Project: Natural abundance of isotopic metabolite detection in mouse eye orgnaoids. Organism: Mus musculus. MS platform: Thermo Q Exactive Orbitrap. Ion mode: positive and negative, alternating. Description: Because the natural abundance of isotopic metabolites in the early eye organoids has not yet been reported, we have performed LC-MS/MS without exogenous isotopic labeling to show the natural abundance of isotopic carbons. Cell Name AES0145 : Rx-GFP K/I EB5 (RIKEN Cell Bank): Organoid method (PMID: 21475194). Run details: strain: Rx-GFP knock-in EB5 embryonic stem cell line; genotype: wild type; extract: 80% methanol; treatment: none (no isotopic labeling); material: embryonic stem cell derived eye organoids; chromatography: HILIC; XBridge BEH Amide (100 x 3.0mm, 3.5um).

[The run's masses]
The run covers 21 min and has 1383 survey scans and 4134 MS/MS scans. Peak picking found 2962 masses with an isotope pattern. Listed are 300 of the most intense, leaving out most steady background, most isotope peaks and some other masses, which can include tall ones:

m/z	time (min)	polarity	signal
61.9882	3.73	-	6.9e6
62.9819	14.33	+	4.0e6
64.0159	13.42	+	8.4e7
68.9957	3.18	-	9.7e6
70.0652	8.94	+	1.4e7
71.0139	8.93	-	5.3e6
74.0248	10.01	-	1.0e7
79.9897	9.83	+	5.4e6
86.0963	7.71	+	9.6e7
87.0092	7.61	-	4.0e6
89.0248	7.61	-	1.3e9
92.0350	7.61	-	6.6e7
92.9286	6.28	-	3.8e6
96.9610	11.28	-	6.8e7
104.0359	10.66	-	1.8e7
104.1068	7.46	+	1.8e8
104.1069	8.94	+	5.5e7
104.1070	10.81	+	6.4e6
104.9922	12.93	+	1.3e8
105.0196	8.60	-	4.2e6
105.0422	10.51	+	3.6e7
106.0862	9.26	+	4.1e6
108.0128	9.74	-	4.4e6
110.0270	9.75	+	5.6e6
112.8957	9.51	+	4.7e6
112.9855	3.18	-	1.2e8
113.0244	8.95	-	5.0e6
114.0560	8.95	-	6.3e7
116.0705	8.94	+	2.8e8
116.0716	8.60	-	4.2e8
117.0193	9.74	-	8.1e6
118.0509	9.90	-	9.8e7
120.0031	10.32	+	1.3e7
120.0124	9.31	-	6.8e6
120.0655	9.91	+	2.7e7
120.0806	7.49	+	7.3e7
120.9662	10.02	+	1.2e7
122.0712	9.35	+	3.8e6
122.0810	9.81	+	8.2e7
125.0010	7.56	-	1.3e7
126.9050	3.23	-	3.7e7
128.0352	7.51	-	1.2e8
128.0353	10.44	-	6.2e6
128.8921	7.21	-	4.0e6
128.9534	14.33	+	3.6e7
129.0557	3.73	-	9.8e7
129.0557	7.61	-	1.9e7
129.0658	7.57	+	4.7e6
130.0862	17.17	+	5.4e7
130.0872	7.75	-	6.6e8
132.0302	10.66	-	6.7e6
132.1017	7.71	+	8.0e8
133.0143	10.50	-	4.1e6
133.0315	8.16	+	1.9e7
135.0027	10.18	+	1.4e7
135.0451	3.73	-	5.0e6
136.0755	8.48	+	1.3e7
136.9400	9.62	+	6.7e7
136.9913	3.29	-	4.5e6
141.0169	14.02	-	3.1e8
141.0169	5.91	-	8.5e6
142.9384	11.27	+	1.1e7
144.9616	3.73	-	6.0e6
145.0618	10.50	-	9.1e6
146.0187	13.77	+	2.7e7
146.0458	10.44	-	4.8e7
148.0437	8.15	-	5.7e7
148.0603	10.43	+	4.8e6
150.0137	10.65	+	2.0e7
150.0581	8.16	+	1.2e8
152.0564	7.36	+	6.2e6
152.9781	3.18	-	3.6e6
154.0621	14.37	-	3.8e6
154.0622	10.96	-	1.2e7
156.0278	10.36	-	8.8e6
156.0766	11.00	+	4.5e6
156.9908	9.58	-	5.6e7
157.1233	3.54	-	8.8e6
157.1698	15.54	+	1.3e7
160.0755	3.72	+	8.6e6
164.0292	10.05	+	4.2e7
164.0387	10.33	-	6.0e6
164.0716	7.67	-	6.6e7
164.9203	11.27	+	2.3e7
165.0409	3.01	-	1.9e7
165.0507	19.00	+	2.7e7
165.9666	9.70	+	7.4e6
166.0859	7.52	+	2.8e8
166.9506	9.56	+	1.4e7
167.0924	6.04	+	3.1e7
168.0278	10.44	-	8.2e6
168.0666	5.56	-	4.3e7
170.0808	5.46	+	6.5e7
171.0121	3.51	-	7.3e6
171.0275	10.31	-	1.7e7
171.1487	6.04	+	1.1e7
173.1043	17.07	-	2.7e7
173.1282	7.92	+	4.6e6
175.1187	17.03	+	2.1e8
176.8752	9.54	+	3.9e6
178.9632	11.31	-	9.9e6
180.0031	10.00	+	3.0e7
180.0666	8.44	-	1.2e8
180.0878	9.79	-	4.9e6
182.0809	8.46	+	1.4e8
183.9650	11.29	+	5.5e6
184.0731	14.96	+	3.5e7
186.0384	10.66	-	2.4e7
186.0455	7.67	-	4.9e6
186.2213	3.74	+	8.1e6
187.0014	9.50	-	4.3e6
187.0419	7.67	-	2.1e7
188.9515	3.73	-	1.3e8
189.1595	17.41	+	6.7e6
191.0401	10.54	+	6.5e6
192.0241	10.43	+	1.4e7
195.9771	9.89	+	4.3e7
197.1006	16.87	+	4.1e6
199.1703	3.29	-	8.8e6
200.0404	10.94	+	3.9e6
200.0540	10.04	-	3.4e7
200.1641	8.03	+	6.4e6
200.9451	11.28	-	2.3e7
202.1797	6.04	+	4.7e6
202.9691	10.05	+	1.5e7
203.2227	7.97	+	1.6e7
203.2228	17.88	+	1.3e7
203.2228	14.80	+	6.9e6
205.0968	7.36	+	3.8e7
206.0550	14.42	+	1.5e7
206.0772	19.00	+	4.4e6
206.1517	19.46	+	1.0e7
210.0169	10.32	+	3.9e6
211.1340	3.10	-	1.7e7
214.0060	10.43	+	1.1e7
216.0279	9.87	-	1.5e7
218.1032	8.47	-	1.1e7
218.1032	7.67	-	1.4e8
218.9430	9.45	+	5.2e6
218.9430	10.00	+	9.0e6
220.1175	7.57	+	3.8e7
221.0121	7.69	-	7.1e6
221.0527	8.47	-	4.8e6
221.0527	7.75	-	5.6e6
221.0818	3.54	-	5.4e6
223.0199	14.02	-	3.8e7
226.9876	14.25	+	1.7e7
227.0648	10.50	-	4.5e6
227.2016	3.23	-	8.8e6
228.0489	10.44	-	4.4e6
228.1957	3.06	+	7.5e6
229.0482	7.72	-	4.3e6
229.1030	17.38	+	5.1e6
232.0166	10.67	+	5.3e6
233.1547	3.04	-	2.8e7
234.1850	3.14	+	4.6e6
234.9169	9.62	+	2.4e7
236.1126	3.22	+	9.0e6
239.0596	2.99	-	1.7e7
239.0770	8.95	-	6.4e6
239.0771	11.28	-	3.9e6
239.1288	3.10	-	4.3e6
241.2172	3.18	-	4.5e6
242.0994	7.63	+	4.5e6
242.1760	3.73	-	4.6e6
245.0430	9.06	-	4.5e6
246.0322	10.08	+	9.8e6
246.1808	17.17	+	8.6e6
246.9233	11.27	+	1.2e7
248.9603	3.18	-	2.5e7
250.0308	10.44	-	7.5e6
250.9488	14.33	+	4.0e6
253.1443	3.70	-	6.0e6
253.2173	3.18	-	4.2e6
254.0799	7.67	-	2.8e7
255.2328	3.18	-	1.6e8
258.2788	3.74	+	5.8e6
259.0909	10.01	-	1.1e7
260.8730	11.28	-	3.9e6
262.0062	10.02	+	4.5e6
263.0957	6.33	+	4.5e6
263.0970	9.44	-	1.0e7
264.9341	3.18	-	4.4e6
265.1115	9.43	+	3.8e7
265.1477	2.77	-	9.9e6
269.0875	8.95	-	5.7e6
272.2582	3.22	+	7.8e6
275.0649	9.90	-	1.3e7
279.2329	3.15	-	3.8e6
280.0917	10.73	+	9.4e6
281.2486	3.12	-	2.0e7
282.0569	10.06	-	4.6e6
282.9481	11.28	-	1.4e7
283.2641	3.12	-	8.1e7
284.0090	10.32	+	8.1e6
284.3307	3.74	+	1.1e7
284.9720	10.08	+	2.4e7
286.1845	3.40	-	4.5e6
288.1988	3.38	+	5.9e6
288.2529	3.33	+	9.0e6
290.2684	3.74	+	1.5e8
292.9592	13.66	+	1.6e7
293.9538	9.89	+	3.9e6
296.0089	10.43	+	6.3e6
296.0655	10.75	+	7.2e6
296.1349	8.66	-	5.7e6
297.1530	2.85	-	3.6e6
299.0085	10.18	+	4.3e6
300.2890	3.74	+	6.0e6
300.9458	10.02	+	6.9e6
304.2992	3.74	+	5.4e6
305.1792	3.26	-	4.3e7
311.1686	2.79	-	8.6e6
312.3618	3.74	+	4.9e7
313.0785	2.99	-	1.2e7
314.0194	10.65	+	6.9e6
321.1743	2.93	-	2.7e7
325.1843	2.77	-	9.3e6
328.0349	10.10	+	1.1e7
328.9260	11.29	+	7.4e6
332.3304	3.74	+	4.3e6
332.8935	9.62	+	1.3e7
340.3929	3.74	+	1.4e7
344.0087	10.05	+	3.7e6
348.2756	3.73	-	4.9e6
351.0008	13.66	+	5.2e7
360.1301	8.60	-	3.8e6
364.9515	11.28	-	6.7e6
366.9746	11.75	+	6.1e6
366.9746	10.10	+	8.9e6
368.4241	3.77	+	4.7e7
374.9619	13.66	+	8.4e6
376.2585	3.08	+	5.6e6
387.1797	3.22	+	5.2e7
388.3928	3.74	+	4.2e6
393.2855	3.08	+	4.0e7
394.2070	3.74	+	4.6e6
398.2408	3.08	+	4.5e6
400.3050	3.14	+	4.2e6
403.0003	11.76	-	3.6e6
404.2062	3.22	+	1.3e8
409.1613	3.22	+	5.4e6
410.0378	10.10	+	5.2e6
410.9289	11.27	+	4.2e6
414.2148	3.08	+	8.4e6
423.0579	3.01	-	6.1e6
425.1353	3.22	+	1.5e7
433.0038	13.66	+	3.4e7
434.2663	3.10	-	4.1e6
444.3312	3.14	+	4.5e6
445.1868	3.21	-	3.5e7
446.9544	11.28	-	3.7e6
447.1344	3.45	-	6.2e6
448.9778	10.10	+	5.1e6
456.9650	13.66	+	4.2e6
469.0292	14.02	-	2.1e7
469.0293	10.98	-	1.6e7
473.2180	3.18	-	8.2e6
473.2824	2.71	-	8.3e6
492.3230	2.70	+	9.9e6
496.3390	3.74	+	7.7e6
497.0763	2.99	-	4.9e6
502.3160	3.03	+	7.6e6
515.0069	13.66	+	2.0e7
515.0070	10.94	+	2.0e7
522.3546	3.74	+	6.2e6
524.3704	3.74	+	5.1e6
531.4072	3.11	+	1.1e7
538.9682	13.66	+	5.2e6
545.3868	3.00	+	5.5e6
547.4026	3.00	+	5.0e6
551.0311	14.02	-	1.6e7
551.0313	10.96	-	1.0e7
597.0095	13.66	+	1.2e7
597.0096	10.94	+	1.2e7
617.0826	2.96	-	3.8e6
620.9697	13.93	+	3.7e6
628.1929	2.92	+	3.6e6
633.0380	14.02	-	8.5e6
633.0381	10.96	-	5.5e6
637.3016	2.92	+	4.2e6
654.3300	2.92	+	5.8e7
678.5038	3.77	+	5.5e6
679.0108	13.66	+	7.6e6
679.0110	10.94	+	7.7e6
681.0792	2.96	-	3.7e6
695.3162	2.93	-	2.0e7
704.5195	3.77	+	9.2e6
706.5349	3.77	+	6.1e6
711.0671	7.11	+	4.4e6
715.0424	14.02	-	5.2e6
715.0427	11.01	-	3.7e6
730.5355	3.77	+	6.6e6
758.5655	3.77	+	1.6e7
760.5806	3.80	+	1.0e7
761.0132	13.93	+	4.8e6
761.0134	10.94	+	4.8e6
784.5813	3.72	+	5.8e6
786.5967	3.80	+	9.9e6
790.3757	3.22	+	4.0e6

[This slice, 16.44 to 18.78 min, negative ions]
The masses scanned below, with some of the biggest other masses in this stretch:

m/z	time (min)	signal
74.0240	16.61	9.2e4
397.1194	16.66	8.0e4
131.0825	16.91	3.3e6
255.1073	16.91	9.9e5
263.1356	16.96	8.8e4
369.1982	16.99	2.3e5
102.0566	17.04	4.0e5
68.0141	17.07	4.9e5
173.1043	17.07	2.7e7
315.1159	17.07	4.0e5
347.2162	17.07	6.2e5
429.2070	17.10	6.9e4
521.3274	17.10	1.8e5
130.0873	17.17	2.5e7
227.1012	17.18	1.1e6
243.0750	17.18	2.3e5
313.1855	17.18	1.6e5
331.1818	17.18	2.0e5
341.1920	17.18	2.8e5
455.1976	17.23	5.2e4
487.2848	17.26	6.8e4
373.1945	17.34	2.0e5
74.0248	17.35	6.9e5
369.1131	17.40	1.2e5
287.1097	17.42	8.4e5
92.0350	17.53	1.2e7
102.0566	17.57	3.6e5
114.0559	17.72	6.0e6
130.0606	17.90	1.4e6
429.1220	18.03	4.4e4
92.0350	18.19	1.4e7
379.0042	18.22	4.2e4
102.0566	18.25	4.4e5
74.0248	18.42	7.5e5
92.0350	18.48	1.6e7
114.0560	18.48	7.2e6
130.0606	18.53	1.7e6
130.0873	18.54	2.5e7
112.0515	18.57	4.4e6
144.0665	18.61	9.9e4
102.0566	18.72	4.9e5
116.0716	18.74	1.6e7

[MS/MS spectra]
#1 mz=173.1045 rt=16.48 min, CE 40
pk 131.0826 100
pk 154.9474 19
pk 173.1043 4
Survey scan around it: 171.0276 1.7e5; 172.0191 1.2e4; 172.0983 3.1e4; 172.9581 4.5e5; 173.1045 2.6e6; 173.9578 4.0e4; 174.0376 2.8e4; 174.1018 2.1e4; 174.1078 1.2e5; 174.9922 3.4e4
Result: Best structure, with high confidence: Arginine, NC(N)=NCCCC(N)C(=O)O (C6H14N4O2, [M-H]-). Estimated probability 0.91. Class: Carboxylic acids and derivatives.
Structure candidates for C6H14N4O2 [M-H]-, most likely first: Arginine, NC(N)=NCCCC(N)C(=O)O (0.91); not listed (0.09)
Peak assignments: 131.0826: C5H11N2O2- (loss of CH2N2); 173.1043: precursor

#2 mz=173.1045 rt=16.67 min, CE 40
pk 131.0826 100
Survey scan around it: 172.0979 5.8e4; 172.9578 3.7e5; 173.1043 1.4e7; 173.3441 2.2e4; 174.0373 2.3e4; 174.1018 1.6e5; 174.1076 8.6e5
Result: Best structure, with high confidence: Arginine, NC(N)=NCCCC(N)C(=O)O (C6H14N4O2, [M-H]-). Estimated probability 0.92.
Structure candidates for C6H14N4O2 [M-H]-, most likely first: Arginine, NC(N)=NCCCC(N)C(=O)O (0.92); not listed (0.08)
Peak assignments: 131.0826: C5H11N2O2- (loss of CH2N2)

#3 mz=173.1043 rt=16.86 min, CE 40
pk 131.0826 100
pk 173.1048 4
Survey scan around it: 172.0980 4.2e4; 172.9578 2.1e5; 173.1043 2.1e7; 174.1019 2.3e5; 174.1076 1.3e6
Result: Best structure, with high confidence: Arginine, NC(N)=NCCCC(N)C(=O)O (C6H14N4O2, [M-H]-). Estimated probability 0.92. Class: Carboxylic acids and derivatives.
Structure candidates for C6H14N4O2 [M-H]-, most likely first: Arginine, NC(N)=NCCCC(N)C(=O)O (0.92); not listed (0.08)
Peak assignments: 131.0826: C5H11N2O2- (loss of CH2N2); 173.1048: precursor

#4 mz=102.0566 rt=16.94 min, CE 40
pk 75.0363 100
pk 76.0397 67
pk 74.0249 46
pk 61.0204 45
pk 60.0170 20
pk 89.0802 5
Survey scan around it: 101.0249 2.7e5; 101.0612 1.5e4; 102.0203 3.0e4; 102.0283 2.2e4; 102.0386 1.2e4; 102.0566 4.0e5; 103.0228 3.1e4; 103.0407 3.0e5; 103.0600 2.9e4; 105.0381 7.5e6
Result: Mass differences fit C2H4 to 74.0249. Small ions: 76.0397 C2H6NO2-, 74.0249 C2H4NO2-.

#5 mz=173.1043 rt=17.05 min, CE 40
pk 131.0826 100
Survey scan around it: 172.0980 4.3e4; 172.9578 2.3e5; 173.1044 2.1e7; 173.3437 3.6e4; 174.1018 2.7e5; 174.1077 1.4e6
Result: Best structure, with high confidence: Arginine, NC(N)=NCCCC(N)C(=O)O (C6H14N4O2, [M-H]-). Estimated probability 0.92. Class: Carboxylic acids and derivatives.
Structure candidates for C6H14N4O2 [M-H]-, most likely first: Arginine, NC(N)=NCCCC(N)C(=O)O (0.92); not listed (0.08)
Peak assignments: 131.0826: C5H11N2O2- (loss of CH2N2)

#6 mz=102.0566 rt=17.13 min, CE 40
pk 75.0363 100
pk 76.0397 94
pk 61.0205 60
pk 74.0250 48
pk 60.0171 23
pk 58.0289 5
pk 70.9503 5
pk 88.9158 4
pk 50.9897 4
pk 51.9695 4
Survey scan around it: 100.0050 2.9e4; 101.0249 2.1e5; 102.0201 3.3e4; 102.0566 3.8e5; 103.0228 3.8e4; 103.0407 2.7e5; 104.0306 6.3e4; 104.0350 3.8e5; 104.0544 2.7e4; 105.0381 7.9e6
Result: Mass differences fit C2H4 to 74.0250. Small ions: 76.0397 C2H6NO2-, 74.0250 C2H4NO2-.

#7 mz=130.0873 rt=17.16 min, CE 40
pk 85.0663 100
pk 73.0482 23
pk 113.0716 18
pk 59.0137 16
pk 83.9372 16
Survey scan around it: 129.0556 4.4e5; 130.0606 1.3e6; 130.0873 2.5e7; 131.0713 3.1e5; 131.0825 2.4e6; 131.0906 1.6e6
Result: Ion formula C6H12NO2-; adduct and structure open. Estimated probability 0.99.
Peak assignments: 59.0137: C2H3O2- (loss of C4H9N); 85.0663: C5H9O- (loss of CH3NO)

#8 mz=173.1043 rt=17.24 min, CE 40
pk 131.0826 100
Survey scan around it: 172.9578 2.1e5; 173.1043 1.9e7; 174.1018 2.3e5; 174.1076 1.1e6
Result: Best structure, with high confidence: Arginine, NC(N)=NCCCC(N)C(=O)O (C6H14N4O2, [M-H]-). Estimated probability 0.92. Class: Carboxylic acids and derivatives.
Structure candidates for C6H14N4O2 [M-H]-, most likely first: Arginine, NC(N)=NCCCC(N)C(=O)O (0.92); not listed (0.08)
Peak assignments: 131.0826: C5H11N2O2- (loss of CH2N2)

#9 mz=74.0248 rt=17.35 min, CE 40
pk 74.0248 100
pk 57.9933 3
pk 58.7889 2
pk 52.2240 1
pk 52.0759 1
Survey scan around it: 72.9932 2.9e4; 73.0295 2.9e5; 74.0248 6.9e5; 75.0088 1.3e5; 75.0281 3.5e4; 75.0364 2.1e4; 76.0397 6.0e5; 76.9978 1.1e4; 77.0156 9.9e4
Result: Ion formula probably C2H4NO2-.

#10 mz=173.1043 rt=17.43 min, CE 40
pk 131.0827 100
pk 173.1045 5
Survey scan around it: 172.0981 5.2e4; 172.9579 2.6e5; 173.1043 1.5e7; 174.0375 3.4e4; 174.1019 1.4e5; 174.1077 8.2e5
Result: Best structure, with high confidence: Arginine, NC(N)=NCCCC(N)C(=O)O (C6H14N4O2, [M-H]-). Estimated probability 0.92. Class: Carboxylic acids and derivatives.
Structure candidates for C6H14N4O2 [M-H]-, most likely first: Arginine, NC(N)=NCCCC(N)C(=O)O (0.92); not listed (0.08)
Peak assignments: 131.0827: C5H11N2O2- (loss of CH2N2); 173.1045: precursor

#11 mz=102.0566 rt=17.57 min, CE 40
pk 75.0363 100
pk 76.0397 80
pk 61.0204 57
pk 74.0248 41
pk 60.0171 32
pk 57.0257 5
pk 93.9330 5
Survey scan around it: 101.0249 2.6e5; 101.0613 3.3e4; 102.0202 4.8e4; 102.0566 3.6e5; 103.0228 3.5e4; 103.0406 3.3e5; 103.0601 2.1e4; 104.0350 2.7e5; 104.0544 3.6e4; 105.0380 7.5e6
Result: Mass differences fit C2H4 to 74.0248. Small ions: 76.0397 C2H6NO2-, 74.0248 C2H4NO2-.

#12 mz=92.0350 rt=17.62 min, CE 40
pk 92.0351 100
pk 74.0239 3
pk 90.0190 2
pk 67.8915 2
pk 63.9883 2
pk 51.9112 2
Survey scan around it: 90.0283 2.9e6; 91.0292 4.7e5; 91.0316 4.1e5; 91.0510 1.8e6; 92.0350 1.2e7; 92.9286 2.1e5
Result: Ion formula probably C2H6NO3-. Another ion of the same compound would help confirm this.

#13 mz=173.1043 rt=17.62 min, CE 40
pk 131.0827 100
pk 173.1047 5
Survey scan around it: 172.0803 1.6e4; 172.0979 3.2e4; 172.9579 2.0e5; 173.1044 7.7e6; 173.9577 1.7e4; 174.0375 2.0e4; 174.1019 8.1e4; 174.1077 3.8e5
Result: Best structure, with high confidence: Arginine, NC(N)=NCCCC(N)C(=O)O (C6H14N4O2, [M-H]-). Estimated probability 0.92. Class: Carboxylic acids and derivatives.
Structure candidates for C6H14N4O2 [M-H]-, most likely first: Arginine, NC(N)=NCCCC(N)C(=O)O (0.92); not listed (0.08)
Peak assignments: 131.0827: C5H11N2O2- (loss of CH2N2); 173.1047: precursor

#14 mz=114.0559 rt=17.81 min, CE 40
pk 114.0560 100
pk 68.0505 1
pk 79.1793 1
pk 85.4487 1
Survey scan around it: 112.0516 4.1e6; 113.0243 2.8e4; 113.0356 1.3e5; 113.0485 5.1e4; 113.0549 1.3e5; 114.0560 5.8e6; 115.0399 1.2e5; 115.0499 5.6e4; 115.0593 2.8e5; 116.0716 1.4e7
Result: Ion formula C5H8NO2-; adduct and structure open. This scan alone may not settle the call.

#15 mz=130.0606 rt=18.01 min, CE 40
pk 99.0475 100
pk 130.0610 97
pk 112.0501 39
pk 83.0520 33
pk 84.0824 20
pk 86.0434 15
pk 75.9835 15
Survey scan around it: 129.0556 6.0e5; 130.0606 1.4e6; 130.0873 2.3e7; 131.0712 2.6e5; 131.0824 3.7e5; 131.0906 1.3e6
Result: Mass differences fit H2O to 112.0501. The spectrum may be mixed.

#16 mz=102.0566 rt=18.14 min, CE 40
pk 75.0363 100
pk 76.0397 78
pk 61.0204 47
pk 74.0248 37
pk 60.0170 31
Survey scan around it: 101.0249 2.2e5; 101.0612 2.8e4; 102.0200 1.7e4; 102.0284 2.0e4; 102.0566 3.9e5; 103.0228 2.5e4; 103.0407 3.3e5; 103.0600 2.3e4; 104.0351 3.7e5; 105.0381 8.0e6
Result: Mass differences fit C2H4 to 74.0248. Small ions: 76.0397 C2H6NO2-, 74.0248 C2H4NO2-.

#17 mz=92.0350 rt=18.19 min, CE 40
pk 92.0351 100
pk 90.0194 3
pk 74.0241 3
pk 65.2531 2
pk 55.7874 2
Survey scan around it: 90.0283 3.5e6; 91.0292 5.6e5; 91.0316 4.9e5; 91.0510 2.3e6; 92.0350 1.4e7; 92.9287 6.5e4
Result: Ion formula probably C2H6NO3-.

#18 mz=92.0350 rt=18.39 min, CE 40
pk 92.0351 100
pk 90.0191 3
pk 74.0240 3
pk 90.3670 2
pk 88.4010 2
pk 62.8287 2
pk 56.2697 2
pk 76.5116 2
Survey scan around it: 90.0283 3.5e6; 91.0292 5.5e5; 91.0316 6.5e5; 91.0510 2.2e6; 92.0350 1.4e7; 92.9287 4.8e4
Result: Ion formula probably C2H6NO3-.

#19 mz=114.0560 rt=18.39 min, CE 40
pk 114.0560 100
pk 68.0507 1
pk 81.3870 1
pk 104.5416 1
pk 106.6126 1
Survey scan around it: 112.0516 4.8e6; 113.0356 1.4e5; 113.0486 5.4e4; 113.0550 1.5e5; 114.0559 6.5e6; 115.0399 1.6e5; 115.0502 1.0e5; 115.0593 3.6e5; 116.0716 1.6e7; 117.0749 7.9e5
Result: Ion formula C5H8NO2-; adduct and structure open. This scan alone may not settle the call.

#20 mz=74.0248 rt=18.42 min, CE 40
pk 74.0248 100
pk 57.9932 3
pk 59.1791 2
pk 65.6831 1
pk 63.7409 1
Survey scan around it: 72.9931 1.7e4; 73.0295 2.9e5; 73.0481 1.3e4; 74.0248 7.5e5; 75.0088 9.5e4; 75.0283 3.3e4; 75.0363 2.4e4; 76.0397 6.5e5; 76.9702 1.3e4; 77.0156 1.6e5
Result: Ion formula probably C2H4NO2-. Another ion of the same compound would help confirm this.

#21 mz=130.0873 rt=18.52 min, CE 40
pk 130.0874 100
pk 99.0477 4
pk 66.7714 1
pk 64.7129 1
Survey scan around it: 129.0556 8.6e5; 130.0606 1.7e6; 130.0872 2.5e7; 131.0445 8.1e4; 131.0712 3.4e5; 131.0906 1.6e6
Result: Ion formula C6H12NO2-; adduct and structure open. This scan alone may not settle the call.

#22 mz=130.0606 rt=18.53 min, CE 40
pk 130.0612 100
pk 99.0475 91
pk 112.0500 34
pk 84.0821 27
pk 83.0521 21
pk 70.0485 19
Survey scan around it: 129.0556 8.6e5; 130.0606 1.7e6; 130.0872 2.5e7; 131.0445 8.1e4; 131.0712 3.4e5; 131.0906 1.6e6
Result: Mass differences fit H2O to 112.0500. The spectrum may be mixed.

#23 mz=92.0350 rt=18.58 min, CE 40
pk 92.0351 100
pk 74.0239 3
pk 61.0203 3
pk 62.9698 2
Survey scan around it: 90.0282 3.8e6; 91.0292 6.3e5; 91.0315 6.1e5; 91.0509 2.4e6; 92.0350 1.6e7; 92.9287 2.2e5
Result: Ion formula probably C2H6NO3-. This scan alone may not settle the call.

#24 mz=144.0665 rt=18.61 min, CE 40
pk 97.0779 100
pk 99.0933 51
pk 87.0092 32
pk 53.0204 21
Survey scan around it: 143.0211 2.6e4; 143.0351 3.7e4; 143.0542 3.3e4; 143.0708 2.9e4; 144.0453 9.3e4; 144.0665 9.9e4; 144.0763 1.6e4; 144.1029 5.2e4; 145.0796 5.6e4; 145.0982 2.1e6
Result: Likely formula C6H11NO3 ([M-H]-, ion C6H10NO3-). Much of the strong signal is not assigned to this ion. The spectrum may be mixed.

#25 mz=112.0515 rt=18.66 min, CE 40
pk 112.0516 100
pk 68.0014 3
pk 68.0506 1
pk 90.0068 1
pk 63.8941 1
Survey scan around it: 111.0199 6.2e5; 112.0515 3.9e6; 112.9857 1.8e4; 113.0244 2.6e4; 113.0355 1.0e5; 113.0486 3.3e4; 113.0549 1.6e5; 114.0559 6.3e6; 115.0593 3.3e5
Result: Likely formula C4H7N3O ([M-H]-, ion C4H6N3O-). Estimated probability 0.90.
Peak assignments: 68.0014: C2N2O-•; 112.0516: precursor

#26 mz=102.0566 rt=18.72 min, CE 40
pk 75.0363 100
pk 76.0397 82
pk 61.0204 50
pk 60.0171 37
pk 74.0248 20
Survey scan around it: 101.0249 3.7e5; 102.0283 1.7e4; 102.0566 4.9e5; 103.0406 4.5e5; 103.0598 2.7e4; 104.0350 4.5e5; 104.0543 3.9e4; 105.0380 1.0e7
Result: Mass differences fit C2H4 to 74.0248. Small ions: 74.0248 C2H4NO2-.

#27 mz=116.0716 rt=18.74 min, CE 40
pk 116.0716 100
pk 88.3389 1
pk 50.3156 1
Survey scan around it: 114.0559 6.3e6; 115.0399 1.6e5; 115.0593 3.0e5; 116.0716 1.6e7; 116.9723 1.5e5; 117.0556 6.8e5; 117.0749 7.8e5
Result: Ion formula C5H10NO2-; adduct and structure open. This scan alone may not settle the call.

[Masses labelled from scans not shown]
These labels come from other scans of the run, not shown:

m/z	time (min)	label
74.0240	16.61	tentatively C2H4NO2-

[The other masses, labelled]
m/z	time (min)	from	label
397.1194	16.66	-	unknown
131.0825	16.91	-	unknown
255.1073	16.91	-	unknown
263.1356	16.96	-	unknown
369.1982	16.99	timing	probably [2M+Na-2H]- of the molecule that gives 173.1043 (Arginine)
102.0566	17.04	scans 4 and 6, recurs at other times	unknown (perhaps background, or a peak's tail)
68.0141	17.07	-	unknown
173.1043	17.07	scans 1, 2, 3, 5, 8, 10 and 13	Arginine, C6H14N4O2 [M-H]-
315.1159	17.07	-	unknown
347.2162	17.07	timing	probably [2M-H]- of the molecule that gives 173.1043 (Arginine)
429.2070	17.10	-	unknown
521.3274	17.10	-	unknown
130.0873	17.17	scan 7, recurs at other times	C6H12NO2- (perhaps background, or a peak's tail)
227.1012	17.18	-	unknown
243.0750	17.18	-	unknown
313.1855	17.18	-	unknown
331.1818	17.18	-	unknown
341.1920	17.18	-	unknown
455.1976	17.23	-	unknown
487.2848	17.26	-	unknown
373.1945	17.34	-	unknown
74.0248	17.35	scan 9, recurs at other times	tentatively C2H4NO2- (perhaps background, or a peak's tail)
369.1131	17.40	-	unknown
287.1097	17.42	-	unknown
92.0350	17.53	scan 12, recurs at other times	tentatively C2H6NO3- (perhaps background, or a peak's tail)
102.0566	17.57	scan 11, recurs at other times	unknown (perhaps background, or a peak's tail)
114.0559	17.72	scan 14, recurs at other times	probably C5H8NO2- (perhaps background, or a peak's tail)
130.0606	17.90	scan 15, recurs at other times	unknown (perhaps background, or a peak's tail)
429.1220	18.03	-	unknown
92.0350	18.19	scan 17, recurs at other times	tentatively C2H6NO3- (perhaps background, or a peak's tail)
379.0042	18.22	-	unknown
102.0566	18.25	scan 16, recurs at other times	unknown (perhaps background, or a peak's tail)
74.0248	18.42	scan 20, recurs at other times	tentatively C2H4NO2- (perhaps background, or a peak's tail)
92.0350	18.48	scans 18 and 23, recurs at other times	tentatively C2H6NO3- (perhaps background, or a peak's tail)
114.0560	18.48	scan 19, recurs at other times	probably C5H8NO2- (perhaps background, or a peak's tail)
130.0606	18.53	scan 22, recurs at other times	unknown (perhaps background, or a peak's tail)
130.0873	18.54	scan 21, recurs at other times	probably C6H12NO2- (perhaps background, or a peak's tail)
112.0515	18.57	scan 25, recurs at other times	probably C4H7N3O [M-H]- (perhaps background, or a peak's tail)
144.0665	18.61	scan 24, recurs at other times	probably C6H11NO3 [M-H]- (the spectrum may be mixed) (perhaps background, or a peak's tail)
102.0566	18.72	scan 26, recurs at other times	unknown (perhaps background, or a peak's tail)
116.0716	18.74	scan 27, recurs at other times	probably C5H10NO2- (perhaps background, or a peak's tail)

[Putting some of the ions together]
- At 17.07 min, 3 masses probably come from one molecule, Arginine (C6H14N4O2): 173.1043 [M-H]-, 347.2162 [2M-H]- and 369.1982 [2M+Na-2H]-.